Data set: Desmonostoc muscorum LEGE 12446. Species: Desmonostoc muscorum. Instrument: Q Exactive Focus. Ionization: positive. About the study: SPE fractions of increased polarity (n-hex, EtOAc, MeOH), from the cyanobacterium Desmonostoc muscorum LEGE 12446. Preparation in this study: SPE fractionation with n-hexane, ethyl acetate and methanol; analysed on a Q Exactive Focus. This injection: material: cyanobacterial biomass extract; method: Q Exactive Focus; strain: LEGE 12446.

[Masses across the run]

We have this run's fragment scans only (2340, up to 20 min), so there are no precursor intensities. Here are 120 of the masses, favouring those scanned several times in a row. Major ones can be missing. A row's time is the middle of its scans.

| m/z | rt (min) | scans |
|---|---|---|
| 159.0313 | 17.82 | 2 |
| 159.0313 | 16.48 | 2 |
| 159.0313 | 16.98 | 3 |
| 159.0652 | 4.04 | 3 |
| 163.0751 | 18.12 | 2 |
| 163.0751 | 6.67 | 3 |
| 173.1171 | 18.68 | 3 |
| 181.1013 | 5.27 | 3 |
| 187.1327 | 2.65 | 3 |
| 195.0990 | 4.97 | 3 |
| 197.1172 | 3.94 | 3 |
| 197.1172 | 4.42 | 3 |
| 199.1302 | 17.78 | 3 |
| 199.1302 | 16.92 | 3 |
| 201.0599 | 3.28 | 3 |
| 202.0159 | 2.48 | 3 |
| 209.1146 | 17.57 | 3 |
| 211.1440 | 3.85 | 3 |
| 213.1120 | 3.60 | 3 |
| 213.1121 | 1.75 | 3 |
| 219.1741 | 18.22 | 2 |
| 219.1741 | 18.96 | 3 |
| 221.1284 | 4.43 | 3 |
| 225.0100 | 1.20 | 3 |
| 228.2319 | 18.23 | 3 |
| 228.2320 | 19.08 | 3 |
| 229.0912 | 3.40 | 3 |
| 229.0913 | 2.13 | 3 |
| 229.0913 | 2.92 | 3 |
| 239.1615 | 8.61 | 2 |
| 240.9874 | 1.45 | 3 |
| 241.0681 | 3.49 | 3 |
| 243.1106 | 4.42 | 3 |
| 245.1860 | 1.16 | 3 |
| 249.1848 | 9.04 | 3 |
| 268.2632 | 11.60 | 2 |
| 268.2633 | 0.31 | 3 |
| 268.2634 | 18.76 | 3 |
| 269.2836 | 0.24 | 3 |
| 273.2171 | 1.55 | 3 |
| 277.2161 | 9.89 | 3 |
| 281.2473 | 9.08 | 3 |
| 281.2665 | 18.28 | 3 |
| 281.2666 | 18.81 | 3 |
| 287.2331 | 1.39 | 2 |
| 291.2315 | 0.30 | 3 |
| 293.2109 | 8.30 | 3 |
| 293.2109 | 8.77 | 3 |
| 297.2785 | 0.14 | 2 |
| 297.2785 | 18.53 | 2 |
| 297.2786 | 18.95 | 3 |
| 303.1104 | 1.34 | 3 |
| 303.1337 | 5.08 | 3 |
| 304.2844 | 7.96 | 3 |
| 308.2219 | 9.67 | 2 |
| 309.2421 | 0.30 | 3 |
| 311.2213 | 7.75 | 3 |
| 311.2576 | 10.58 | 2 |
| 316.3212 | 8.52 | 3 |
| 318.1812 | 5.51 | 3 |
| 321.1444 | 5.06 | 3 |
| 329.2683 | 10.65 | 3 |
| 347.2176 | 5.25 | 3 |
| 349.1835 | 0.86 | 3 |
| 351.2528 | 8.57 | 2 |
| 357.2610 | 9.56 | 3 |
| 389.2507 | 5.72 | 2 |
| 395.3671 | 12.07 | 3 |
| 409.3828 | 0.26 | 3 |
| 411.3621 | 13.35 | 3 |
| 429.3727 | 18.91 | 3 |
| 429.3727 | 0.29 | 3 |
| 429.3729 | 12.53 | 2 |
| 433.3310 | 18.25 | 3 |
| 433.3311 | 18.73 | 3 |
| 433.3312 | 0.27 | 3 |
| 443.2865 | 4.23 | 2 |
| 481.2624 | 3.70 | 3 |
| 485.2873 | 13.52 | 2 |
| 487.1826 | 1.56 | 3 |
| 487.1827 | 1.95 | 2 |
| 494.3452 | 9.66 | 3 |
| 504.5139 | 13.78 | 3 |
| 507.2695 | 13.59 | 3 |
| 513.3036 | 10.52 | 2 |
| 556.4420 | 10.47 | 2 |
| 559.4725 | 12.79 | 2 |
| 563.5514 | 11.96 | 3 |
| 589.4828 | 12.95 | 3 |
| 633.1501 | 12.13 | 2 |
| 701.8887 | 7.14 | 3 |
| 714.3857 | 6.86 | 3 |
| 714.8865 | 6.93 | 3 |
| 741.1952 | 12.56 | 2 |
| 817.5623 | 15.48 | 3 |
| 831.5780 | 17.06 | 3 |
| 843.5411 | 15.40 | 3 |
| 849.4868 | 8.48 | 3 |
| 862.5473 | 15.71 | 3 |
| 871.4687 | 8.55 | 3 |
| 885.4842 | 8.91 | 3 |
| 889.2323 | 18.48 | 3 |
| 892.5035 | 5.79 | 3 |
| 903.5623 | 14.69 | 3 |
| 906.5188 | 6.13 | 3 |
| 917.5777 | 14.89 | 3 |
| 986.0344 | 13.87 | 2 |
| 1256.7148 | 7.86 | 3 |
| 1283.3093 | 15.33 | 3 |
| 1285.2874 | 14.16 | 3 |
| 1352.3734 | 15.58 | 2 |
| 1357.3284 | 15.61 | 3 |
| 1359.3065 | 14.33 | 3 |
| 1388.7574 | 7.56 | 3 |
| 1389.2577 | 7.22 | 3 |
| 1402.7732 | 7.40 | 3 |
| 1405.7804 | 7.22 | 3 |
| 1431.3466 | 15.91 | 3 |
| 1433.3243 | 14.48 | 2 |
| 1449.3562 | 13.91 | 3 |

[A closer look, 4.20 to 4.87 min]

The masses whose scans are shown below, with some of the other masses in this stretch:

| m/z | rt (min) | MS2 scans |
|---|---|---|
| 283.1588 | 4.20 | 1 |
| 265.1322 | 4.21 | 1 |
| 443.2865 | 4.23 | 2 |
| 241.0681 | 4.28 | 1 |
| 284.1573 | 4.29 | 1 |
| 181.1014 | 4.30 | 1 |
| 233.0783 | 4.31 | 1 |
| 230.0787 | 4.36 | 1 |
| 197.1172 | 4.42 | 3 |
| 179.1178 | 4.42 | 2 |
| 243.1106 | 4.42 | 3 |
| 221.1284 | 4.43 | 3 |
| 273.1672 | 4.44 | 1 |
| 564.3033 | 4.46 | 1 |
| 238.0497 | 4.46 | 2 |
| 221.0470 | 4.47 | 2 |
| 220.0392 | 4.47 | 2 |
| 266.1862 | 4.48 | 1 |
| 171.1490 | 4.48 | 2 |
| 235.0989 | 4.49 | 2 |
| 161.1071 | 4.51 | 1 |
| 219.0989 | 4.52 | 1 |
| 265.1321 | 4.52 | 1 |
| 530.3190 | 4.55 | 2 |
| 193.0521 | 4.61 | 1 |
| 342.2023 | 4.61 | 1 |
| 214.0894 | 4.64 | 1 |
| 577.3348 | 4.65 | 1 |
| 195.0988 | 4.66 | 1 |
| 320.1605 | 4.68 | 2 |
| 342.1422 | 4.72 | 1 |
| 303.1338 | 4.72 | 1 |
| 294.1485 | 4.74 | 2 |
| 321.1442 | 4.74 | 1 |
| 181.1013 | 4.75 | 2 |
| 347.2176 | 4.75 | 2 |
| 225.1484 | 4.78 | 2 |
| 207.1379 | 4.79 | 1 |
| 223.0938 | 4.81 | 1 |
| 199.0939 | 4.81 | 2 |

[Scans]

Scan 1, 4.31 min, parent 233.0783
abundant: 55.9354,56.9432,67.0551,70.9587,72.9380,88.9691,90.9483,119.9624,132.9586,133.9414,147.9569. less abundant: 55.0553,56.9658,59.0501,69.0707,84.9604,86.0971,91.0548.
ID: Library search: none. Formula: undetermined. By mass alone: 91.0548 C7H7+, 69.0707 C5H9+, 67.0551 C5H7+. Often a marker: 91.0548 (benzyl or tropylium); isomers are possible.

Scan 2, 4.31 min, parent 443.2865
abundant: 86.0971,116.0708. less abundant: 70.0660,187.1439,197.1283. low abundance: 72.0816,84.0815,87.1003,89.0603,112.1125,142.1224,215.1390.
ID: Ion C21H39N4O6+, likely [M+H]+ of C21H38N4O6; structure open. Estimated probability 0.94.
Peak formulas, by exact mass: 70.0660 C4H8N+; 72.0816 C4H10N+; 86.0971 C5H12N+; 116.0708 C5H10NO2+

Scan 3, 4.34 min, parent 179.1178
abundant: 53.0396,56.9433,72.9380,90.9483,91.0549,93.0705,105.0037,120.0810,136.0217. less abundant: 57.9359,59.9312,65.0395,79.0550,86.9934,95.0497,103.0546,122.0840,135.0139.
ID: The ion is C10H15N2O+.

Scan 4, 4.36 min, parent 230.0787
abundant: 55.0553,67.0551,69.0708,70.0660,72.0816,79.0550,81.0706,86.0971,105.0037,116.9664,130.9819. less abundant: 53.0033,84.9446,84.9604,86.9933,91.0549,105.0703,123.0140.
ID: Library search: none. Formula: undetermined. By mass alone: 105.0703 C8H9+, 91.0549 C7H7+, 86.0971 C5H12N+, 81.0706 C6H9+, 79.0550 C6H7+, 72.0816 C4H10N+, 70.0660 C4H8N+, 69.0708 C5H9+, 67.0551 C5H7+. Often a marker: 91.0549 (benzyl or tropylium), 86.0971 (leucine or isoleucine immonium), 70.0660 (proline immonium); isomers are possible.

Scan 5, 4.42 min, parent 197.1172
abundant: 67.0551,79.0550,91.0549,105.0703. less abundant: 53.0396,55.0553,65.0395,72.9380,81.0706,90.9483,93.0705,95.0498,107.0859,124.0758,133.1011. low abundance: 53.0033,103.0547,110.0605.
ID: Ion C11H17O3+, likely [M+H]+ of C11H16O3; structure open. Estimated probability 0.96.
Candidates for C11H16O3 [M+H]+, with the chance of each: Loliolide, CC1(C)CC(O)CC2(C)OC(=O)C=C12 (15%); not listed (85%)
Peak formulas, by exact mass: 53.0033 C3HO+; 53.0396 C4H5+; 55.0553 C4H7+; 65.0395 C5H5+; 67.0551 C5H7+; 79.0550 C6H7+; 81.0706 C6H9+; 91.0549 C7H7+; 93.0705 C7H9+; 95.0498 C6H7O+; 103.0547 C8H7+; 105.0703 C8H9+ (loss of C3H8O3); 107.0859 C8H11+ (loss of C3H6O3); 133.1011 C10H13+ (loss of CH2O2 + H2O)

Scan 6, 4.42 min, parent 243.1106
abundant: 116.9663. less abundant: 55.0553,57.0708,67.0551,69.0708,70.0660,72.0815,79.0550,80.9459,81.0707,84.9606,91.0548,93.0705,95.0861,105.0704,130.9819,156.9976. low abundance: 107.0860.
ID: Ion C12H16N2NaO2+, likely [M+Na]+ of C12H16N2O2; structure open. Estimated probability 0.86. Class: Benzene and substituted derivatives. This ion alone may not settle the call.
Peak formulas, by exact mass: 55.0553 C4H7+; 57.0708 C4H9+; 67.0551 C5H7+; 69.0708 C5H9+; 70.0660 C4H8N+; 72.0815 C4H10N+; 79.0550 C6H7+; 81.0707 C6H9+; 91.0548 C7H7+; 93.0705 C7H9+; 95.0861 C7H11+; 105.0704 C8H9+; 107.0860 C8H11+

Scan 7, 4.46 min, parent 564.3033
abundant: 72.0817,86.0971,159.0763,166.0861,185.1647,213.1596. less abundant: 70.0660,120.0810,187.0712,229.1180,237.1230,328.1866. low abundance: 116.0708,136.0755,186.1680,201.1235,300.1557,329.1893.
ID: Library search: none. Formula: undetermined. By mass alone: 120.0810 C8H10N+, 116.0708 C5H10NO2+, 86.0971 C5H12N+, 72.0817 C4H10N+, 70.0660 C4H8N+. Often a marker: 120.0810 (phenylalanine immonium), 86.0971 (leucine or isoleucine immonium); isomers are possible.

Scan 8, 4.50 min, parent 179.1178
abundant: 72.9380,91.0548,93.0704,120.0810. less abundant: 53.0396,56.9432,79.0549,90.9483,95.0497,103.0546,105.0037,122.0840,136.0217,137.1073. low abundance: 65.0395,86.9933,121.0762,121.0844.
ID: The ion is C10H15N2O+. Estimated probability 0.99.
Peak formulas, by exact mass: 53.0396 C4H5+; 65.0395 C5H5+; 79.0549 C6H7+; 91.0548 C7H7+ (loss of C3H8N2O); 93.0704 C7H9+ (loss of C3H6N2O); 95.0497 C6H7O+ (loss of C4H8N2); 103.0546 C8H7+ (loss of C2H8N2O); 120.0810 C8H10N+ (loss of C2H5NO); 121.0762 C7H9N2+ (loss of C3H6O); 137.1073 C8H13N2+ (loss of C2H2O)

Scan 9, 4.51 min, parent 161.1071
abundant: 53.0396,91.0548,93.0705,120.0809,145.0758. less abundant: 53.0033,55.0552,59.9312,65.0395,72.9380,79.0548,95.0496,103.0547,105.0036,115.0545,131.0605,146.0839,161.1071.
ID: The ion is C10H13N2+. Estimated probability 0.95.
Peak formulas, by exact mass: 53.0396 C4H5+; 55.0552 C4H7+; 65.0395 C5H5+ (loss of C5H8N2); 79.0548 C6H7+ (loss of C4H6N2); 91.0548 C7H7+ (loss of C3H6N2); 93.0705 C7H9+ (loss of C3H4N2); 103.0547 C8H7+ (loss of C2H6N2); 115.0545 C9H7+ (loss of CH6N2); 120.0809 C8H10N+ (loss of C2H3N); 131.0605 C8H7N2+ (loss of C2H6); 146.0839 C9H10N2+•; 161.1071 C10H13N2+ (precursor)

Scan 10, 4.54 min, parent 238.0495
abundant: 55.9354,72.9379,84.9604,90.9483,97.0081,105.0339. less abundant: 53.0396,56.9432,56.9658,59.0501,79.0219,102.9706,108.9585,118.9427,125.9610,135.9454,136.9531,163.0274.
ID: Likely inorganic or metal-containing ion. Estimated probability 0.80.

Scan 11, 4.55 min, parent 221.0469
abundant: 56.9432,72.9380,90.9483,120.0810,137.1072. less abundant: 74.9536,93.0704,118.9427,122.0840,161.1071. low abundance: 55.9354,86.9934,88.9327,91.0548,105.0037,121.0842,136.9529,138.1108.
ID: Likely inorganic or metal-containing ion. This scan alone may not settle the call. Estimated probability 0.78.

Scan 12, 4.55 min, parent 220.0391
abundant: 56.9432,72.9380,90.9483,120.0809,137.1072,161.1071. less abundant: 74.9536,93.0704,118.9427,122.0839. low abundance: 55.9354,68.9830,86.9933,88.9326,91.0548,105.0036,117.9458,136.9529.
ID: Likely inorganic or metal-containing ion. This scan alone may not settle the call. Estimated probability 0.78.

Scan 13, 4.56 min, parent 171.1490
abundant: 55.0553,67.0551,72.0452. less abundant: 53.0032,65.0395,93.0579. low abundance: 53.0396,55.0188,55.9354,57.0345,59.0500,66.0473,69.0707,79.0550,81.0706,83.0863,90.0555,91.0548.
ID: Ion C9H19N2O+, likely [M+H]+ of C9H18N2O; structure open. Estimated probability 0.81.
Candidates for C9H18N2O [M+H]+, with the chance of each: 3-Cyclohexyl-1,1-dimethylurea, CN(C)C(=O)NC1CCCCC1 (18%); not listed (82%)
Peak formulas, by exact mass: 53.0032 C3HO+; 53.0396 C4H5+; 55.0188 C3H3O+; 55.0553 C4H7+; 65.0395 C5H5+; 67.0551 C5H7+; 69.0707 C5H9+; 72.0452 C3H6NO+ (loss of C6H13N); 79.0550 C6H7+; 81.0706 C6H9+ (loss of C3H10N2O); 83.0863 C6H11+ (loss of C3H8N2O); 91.0548 C7H7+; 93.0579 C6H7N+•

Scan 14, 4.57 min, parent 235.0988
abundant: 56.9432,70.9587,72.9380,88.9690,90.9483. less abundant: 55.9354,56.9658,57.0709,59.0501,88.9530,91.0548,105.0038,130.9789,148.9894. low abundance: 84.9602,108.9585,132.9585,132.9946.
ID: Probably not a sample metabolite as such: iron adduct ion, FeC9H23O3+. Estimated probability 0.78.

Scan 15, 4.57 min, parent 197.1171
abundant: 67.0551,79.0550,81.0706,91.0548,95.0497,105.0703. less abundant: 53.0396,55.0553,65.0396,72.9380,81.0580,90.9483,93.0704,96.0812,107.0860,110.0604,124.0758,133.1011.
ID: Ion C11H17O3+, likely [M+H]+ of C11H16O3; structure open. Estimated probability 0.94.
Candidates for C11H16O3 [M+H]+, with the chance of each: Loliolide, CC1(C)CC(O)CC2(C)OC(=O)C=C12 (15%); not listed (85%)
Peak formulas, by exact mass: 53.0396 C4H5+; 55.0553 C4H7+; 65.0396 C5H5+; 67.0551 C5H7+; 79.0550 C6H7+; 81.0706 C6H9+; 91.0548 C7H7+; 93.0704 C7H9+; 95.0497 C6H7O+; 105.0703 C8H9+ (loss of C3H8O3); 107.0860 C8H11+ (loss of C3H6O3); 133.1011 C10H13+ (loss of CH2O2 + H2O)

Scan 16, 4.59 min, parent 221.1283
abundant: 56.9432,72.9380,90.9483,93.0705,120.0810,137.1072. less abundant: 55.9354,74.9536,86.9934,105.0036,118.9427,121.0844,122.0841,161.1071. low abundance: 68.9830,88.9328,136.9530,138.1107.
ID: Elutes with scan 6, and together they fit one molecule, C12H16N2O2, as [M+Na]+ there and [M+H]+ here. [M+H]+ of C12H16N2O2; a weak lead is N-(2-acetamido-4,5-dimethylphenyl)acetamide, CC(=O)Nc1cc(C)c(C)cc1NC(C)=O or something close to it. Some main peaks are unassigned, so the spectrum may be mixed.

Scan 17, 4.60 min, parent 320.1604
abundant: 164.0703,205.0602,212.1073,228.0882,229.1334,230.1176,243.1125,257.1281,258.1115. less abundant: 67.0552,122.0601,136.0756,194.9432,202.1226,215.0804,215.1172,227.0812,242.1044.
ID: Ion formula probably C16H22N3O4+.

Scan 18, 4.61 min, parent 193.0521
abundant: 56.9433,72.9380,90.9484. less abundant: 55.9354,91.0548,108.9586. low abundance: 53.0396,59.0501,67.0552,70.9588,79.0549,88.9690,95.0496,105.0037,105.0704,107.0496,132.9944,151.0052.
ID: Probably not a sample metabolite as such: iron adduct ion, FeC6H17O3+. Estimated probability 0.95.

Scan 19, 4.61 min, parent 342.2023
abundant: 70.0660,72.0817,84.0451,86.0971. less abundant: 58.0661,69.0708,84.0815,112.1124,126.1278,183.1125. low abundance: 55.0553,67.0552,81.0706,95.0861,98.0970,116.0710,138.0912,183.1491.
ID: Ion formula probably C16H28N3O5+. This spectrum alone may not be enough to confirm it. Estimated probability 0.52.
Peak formulas, by exact mass: 55.0553 C4H7+; 58.0661 C3H8N+; 67.0552 C5H7+; 69.0708 C5H9+; 70.0660 C4H8N+; 72.0817 C4H10N+; 81.0706 C6H9+; 84.0451 C4H6NO+; 84.0815 C5H10N+; 86.0971 C5H12N+; 95.0861 C7H11+; 98.0970 C6H12N+; 112.1124 C7H14N+; 116.0710 C5H10NO2+; 126.1278 C8H16N+; 138.0912 C8H12NO+

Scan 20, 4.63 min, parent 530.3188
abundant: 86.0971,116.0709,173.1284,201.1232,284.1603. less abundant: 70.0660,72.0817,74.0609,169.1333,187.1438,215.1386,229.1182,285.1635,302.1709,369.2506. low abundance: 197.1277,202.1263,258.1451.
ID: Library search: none. Formula: undetermined. By mass alone: 116.0709 C5H10NO2+, 86.0971 C5H12N+, 74.0609 C3H8NO+, 72.0817 C4H10N+, 70.0660 C4H8N+. Often a marker: 86.0971 (leucine or isoleucine immonium), 70.0660 (proline immonium); isomers are possible.

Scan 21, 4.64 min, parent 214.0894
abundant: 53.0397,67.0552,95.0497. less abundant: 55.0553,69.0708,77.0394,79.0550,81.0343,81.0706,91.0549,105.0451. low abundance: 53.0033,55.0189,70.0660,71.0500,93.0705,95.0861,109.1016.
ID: The ion is C10H16NO2S+. Estimated probability 0.98.
Peak formulas, by exact mass: 53.0033 C3HO+; 53.0397 C4H5+; 55.0189 C3H3O+; 55.0553 C4H7+; 67.0552 C5H7+; 69.0708 C5H9+; 70.0660 C4H8N+; 71.0500 C4H7O+; 77.0394 C6H5+; 79.0550 C6H7+; 81.0343 C5H5O+; 81.0706 C6H9+; 91.0549 C7H7+; 93.0705 C7H9+; 95.0497 C6H7O+; 95.0861 C7H11+; 109.1016 C8H13+

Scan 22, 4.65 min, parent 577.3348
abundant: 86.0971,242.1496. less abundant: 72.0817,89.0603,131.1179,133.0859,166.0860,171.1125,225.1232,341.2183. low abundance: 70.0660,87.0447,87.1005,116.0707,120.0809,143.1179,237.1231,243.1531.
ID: Ion formula probably C28H45N6O7+. This spectrum alone may not be enough to confirm it. Estimated probability 0.69.
Candidates for C28H44N6O7 [M+H]+, with the chance of each: CC(N)C(=O)N1CCCC1C(=O)N1CCCC1C(=O)NC(C(=O)N1CCCC1C(=O)N1CCCC1C(=O)O)C(C)C (in silico) (12%); not listed (88%)
Peak formulas, by exact mass: 70.0660 C4H8N+; 72.0817 C4H10N+; 86.0971 C5H12N+; 87.0447 C4H7O2+; 116.0707 C5H10NO2+; 120.0809 C8H10N+; 131.1179 C6H15N2O+; 143.1179 C7H15N2O+; 166.0860 C7H10N4O+•; 225.1232 C9H15N5O2+•; 242.1496 C9H18N6O2+•

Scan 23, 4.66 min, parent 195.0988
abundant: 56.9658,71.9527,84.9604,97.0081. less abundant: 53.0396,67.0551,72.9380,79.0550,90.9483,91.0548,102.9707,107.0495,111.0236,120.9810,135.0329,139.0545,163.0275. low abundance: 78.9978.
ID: Ion C9H16NaO3+, likely [M+Na]+ of C9H16O3; structure open. Some main peaks are unassigned, so the spectrum may be mixed.

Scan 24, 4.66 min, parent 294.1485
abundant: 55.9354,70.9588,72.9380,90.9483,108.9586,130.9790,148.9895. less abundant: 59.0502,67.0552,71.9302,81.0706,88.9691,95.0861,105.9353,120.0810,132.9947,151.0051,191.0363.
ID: Probably not a sample metabolite as such: iron adduct ion, FeC13H29NONa+. Estimated probability 0.71.

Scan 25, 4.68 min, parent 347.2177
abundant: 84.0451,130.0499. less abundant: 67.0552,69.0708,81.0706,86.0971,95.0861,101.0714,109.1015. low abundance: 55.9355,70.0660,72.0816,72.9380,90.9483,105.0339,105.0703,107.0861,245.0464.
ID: Ion C16H31N2O6+, likely [M+H]+ of C16H30N2O6; structure open. Estimated probability 0.93.
Peak formulas, by exact mass: 67.0552 C5H7+; 69.0708 C5H9+; 70.0660 C4H8N+; 72.0816 C4H10N+; 81.0706 C6H9+; 84.0451 C4H6NO+; 86.0971 C5H12N+; 95.0861 C7H11+; 101.0714 C4H9N2O+; 105.0339 C7H5O+; 105.0703 C8H9+; 107.0861 C8H11+; 109.1015 C8H13+; 130.0499 C5H8NO3+

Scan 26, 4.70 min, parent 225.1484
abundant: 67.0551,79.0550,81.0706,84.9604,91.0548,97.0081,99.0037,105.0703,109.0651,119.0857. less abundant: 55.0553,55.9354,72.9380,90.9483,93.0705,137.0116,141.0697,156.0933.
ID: Ion C13H21O3+, likely [M+H]+ of C13H20O3; structure open. Estimated probability 0.91.
Peak formulas, by exact mass: 55.0553 C4H7+; 67.0551 C5H7+; 79.0550 C6H7+; 81.0706 C6H9+; 91.0548 C7H7+; 93.0705 C7H9+; 105.0703 C8H9+; 109.0651 C7H9O+; 119.0857 C9H11+; 156.0933 C12H12+•

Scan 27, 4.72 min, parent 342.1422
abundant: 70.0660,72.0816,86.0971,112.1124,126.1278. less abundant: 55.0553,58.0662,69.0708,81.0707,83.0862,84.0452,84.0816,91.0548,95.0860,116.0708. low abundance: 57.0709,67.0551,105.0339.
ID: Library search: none. Formula: undetermined. By mass alone: 116.0708 C5H10NO2+, 112.1124 C7H14N+, 95.0860 C7H11+, 91.0548 C7H7+, 86.0971 C5H12N+, 84.0816 C5H10N+, 84.0452 C4H6NO+, 83.0862 C6H11+, 81.0707 C6H9+, 72.0816 C4H10N+, 70.0660 C4H8N+, 67.0551 C5H7+. Often a marker: 86.0971 (leucine or isoleucine immonium), 84.0816 (lysine or pipecolate immonium), 84.0452 (glutamate or glutamine fragment); isomers are possible.

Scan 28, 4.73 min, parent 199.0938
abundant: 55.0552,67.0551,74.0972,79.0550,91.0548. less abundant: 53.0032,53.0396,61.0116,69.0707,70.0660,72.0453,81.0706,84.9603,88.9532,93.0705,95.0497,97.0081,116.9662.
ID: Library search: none. Formula: undetermined. By mass alone: 69.0707 C5H9+.

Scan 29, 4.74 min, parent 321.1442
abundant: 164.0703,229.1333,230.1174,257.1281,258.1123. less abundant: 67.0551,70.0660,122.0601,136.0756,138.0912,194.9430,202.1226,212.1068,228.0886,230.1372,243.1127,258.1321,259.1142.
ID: Ion formula probably C16H21N2O5+. This spectrum alone may not be enough to confirm it.

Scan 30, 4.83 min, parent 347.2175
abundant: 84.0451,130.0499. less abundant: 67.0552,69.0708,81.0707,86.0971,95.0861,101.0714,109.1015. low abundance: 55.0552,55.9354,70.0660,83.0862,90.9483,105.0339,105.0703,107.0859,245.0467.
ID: Ion C16H31N2O6+, likely [M+H]+ of C16H30N2O6; structure open. Estimated probability 0.93.
Peak formulas, by exact mass: 55.0552 C4H7+; 67.0552 C5H7+; 69.0708 C5H9+; 70.0660 C4H8N+; 81.0707 C6H9+; 83.0862 C6H11+; 84.0451 C4H6NO+; 86.0971 C5H12N+; 95.0861 C7H11+; 101.0714 C4H9N2O+; 105.0339 C7H5O+; 105.0703 C8H9+; 107.0859 C8H11+; 109.1015 C8H13+; 130.0499 C5H8NO3+

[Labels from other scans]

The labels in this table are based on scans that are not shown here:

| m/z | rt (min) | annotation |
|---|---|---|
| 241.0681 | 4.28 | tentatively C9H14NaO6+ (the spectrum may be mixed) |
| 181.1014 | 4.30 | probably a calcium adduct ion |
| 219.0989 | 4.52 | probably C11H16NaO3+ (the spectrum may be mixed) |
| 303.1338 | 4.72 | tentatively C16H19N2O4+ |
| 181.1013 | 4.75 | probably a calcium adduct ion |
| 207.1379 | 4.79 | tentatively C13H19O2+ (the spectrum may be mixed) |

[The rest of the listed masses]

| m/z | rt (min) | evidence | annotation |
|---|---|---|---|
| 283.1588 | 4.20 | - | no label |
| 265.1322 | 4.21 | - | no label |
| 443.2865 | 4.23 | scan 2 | probably C21H38N4O6 [M+H]+ |
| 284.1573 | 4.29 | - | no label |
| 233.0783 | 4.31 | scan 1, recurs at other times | no label (perhaps background, or a peak's tail) |
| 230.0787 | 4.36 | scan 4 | no label |
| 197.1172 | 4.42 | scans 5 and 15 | probably C11H16O3 [M+H]+ |
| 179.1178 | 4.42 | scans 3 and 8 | probably C10H15N2O+ |
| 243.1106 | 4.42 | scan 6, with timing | probably [M+Na]+ of the molecule that gives 221.1284 (tentatively N-(2-acetamido-4,5-dimethylphenyl)acetamide or an isomer) |
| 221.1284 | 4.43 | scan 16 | tentatively N-(2-acetamido-4,5-dimethylphenyl)acetamide or an isomer, C12H16N2O2 [M+H]+ (the spectrum may be mixed) |
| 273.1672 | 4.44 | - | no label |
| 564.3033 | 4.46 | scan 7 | no label |
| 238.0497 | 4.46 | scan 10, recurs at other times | probably an inorganic or metal-containing ion (perhaps background, or a peak's tail) |
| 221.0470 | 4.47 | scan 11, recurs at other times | probably an inorganic or metal-containing ion (perhaps background, or a peak's tail) |
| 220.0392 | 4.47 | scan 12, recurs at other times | probably an inorganic or metal-containing ion (perhaps background, or a peak's tail) |
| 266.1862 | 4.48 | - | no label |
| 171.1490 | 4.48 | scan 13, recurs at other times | probably C9H18N2O [M+H]+ (perhaps background, or a peak's tail) |
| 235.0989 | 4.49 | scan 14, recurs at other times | probably an iron adduct ion (perhaps background, or a peak's tail) |
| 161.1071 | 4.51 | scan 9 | C10H13N2+ |
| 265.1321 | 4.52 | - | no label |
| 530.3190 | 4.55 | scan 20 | no label |
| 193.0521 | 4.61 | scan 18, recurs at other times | probably an iron adduct ion (perhaps background, or a peak's tail) |
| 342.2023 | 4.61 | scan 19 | tentatively C16H28N3O5+ |
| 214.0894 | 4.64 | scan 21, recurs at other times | C10H16NO2S+ (perhaps background, or a peak's tail) |
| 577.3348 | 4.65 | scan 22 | tentatively C28H45N6O7+ |
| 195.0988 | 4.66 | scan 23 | probably C9H16O3 [M+Na]+ (the spectrum may be mixed) |
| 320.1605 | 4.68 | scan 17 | tentatively C16H22N3O4+ |
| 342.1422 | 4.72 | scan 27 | no label |
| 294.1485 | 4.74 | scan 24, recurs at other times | probably an iron adduct ion (perhaps background, or a peak's tail) |
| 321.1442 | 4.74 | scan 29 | tentatively C16H21N2O5+ |
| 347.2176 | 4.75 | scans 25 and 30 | probably C16H30N2O6 [M+H]+ |
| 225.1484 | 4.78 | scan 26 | probably C13H20O3 [M+H]+ |
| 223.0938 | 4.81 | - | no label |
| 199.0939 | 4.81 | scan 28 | no label |

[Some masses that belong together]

- At 4.43 min, 2 masses probably come from one molecule, tentatively N-(2-acetamido-4,5-dimethylphenyl)acetamide or an isomer (C12H16N2O2): 221.1284 [M+H]+ and 243.1106 [M+Na]+.